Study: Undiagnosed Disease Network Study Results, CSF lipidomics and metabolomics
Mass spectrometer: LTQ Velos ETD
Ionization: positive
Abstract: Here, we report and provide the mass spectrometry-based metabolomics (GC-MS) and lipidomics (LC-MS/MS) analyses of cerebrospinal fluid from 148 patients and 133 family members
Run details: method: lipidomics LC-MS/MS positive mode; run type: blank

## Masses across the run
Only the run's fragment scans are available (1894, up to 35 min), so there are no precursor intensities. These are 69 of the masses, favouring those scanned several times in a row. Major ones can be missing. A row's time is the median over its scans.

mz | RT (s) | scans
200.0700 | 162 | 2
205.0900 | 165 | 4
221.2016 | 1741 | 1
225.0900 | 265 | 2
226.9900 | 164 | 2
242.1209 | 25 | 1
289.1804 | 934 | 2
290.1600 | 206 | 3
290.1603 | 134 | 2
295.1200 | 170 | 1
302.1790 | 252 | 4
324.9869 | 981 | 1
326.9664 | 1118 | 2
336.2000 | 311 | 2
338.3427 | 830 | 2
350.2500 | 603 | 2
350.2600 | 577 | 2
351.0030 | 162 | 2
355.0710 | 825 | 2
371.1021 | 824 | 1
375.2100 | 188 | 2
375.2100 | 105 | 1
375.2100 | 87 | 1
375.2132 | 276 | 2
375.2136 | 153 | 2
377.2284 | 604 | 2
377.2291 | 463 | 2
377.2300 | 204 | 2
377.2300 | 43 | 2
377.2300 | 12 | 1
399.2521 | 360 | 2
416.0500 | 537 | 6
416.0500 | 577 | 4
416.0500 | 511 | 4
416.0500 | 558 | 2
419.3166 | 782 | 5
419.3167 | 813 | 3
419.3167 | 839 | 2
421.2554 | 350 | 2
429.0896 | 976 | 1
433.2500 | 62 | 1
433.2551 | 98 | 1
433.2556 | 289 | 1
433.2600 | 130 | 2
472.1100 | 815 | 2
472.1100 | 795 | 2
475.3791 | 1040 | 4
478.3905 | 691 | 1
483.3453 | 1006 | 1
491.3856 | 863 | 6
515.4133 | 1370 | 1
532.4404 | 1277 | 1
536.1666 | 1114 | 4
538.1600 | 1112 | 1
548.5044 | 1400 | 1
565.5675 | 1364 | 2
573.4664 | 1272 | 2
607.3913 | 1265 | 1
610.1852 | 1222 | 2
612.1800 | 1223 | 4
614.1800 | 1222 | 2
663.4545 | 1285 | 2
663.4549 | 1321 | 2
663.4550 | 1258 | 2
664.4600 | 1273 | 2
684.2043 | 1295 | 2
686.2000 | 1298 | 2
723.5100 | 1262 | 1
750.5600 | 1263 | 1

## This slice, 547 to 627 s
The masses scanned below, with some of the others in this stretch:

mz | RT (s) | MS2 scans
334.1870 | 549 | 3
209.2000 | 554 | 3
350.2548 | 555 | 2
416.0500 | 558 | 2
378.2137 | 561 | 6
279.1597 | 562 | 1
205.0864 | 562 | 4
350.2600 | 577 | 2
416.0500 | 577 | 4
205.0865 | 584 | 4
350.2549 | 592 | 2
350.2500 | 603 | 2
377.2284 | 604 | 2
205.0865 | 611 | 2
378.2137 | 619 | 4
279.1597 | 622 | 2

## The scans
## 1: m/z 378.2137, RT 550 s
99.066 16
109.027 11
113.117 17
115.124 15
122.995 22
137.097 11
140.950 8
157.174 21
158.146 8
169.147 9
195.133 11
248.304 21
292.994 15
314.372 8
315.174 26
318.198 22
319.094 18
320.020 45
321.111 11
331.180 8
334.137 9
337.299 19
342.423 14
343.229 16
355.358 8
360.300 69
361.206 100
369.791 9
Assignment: Fragments with one fitting formula: 115.124 C6H15N2+.

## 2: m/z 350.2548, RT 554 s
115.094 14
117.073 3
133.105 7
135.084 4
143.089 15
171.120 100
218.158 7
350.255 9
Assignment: Formula candidates: C18H40NOS2+ 0.13.

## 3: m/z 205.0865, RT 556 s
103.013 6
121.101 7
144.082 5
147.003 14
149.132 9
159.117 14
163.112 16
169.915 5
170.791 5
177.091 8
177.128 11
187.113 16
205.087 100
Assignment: Ion formula probably C12H13O3+. A better scan would help confirm this.

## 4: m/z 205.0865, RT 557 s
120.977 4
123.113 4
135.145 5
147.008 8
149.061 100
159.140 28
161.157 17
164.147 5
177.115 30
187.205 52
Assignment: Ion formula probably C12H13O3+. A better scan would help confirm this. Much of the strong signal is not assigned to this ion.

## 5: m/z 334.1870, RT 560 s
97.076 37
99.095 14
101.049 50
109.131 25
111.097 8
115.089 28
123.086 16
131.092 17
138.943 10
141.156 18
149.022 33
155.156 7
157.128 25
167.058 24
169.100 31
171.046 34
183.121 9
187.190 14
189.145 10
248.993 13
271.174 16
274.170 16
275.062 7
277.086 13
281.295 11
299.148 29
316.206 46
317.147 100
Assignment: Neutral losses: H2O + NH3 to 299.148. Fragments with one fitting formula: 155.156 C9H19N2+.

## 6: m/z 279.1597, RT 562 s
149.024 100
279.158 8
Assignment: C16H23O4+; most likely C16H22O4 as [M+H]+. No structure assigned. Class: Benzene and substituted derivatives.
Peak formulas, by exact mass: 149.024 C8H5O3+ | 279.158 C16H23O4+ precursor
Structure candidates for C16H22O4 [M+H]+, most likely first: Octyl hydrogen phthalate, CCCCCCCCOC(=O)c1ccccc1C(=O)O: 0.25 | Diisobutyl phthalate, CC(C)COC(=O)c1ccccc1C(=O)OCC(C)C: 0.05 | Dibutyl phthalate, CCCCOC(=O)c1ccccc1C(=O)OCCCC: 0.05 | not listed: 0.65

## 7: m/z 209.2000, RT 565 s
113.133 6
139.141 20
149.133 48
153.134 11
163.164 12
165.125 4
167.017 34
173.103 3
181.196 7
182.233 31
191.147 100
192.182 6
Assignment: Fragments with one fitting formula: 149.133 C11H17+, 113.133 C8H17+.

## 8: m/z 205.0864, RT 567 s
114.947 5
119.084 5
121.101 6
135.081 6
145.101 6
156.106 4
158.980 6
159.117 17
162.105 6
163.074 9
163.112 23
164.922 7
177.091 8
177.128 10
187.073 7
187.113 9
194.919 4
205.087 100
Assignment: Ion formula probably C12H13O3+. A better scan would help confirm this.

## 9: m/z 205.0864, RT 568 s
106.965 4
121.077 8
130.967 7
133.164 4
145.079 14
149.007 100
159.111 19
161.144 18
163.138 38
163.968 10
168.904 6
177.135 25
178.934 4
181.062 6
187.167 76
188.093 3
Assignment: Ion formula probably C12H13O3+. A better scan would help confirm this. Much of the strong signal is not assigned to this ion.

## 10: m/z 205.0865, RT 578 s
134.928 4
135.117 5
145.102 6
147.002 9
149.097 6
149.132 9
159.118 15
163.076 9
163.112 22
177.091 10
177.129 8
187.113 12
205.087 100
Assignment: Ion formula probably C12H13O3+. A better scan would help confirm this.

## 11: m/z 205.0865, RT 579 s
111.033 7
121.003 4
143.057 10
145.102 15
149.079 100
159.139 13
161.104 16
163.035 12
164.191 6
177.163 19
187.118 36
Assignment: Ion formula probably C12H13O3+. A better scan would help confirm this. Much of the strong signal is not assigned to this ion.

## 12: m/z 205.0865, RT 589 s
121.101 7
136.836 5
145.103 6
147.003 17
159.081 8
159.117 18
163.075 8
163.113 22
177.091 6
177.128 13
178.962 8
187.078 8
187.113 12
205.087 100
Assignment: Ion formula probably C12H13O3+. A better scan would help confirm this.

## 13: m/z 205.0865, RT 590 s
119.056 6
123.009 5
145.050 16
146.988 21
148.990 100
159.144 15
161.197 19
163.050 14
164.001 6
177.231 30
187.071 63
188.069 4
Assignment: Ion formula probably C12H13O3+. A better scan would help confirm this. Much of the strong signal is not assigned to this ion.

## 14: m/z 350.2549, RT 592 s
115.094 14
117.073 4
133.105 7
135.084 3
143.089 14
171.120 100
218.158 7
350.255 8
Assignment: Formula candidates: C18H40NOS2+ 0.11.

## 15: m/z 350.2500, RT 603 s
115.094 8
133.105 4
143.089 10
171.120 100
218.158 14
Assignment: Formula candidates: C21H36NOS+ 0.63. The first would be C21H35NOS as [M+H]+. If C21H36NOS+: peaks explained: 218.158 C11H24NOS+, 171.120 C10H19S+, 143.089 C8H15S+.

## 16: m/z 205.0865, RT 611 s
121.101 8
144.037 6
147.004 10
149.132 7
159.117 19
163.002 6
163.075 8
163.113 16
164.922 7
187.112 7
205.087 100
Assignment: Ion formula probably C12H13O3+. A better scan would help confirm this.

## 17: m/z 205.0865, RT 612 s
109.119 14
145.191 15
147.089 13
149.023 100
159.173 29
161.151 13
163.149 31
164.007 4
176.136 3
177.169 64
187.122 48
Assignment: Ion formula probably C12H13O3+. A better scan would help confirm this. Much of the strong signal is not assigned to this ion.

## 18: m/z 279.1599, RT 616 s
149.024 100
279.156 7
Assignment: Tentatively Dibutyl phthalate, CCCCOC(=O)c1ccccc1C(=O)OCCCC or a related isomer (C16H22O4, [M+H]+).
Peak formulas, by exact mass: 149.024 C8H5O3+ | 279.156 C16H23O4+ precursor

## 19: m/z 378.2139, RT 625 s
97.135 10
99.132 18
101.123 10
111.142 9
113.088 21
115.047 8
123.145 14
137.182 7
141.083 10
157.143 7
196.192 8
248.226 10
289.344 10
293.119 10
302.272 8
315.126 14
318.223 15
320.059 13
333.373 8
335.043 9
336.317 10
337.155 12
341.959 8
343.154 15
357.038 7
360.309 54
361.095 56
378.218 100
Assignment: Fragments with one fitting formula: 157.143 C7H17N4+.

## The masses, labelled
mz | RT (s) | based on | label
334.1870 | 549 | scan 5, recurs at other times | unknown (perhaps background, or a peak's tail)
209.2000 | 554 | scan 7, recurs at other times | unknown (perhaps background, or a peak's tail)
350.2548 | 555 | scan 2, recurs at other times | unknown (perhaps background, or a peak's tail)
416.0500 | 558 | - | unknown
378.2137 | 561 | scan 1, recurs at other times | unknown (perhaps background, or a peak's tail)
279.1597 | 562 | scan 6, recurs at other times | probably C16H22O4 [M+H]+ (perhaps background, or a peak's tail)
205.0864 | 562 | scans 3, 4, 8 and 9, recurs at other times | tentatively C12H13O3+ (perhaps background, or a peak's tail)
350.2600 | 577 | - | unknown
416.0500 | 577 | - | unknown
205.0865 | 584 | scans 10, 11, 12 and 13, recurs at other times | tentatively C12H13O3+ (perhaps background, or a peak's tail)
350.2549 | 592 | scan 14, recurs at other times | unknown (perhaps background, or a peak's tail)
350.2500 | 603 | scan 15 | unknown
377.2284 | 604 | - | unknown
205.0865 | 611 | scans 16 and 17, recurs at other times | tentatively C12H13O3+ (perhaps background, or a peak's tail)
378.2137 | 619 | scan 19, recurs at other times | unknown (perhaps background, or a peak's tail)
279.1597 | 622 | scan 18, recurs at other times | tentatively Dibutyl phthalate or an isomer, C16H22O4 [M+H]+, usually a lab contaminant (perhaps background, or a peak's tail)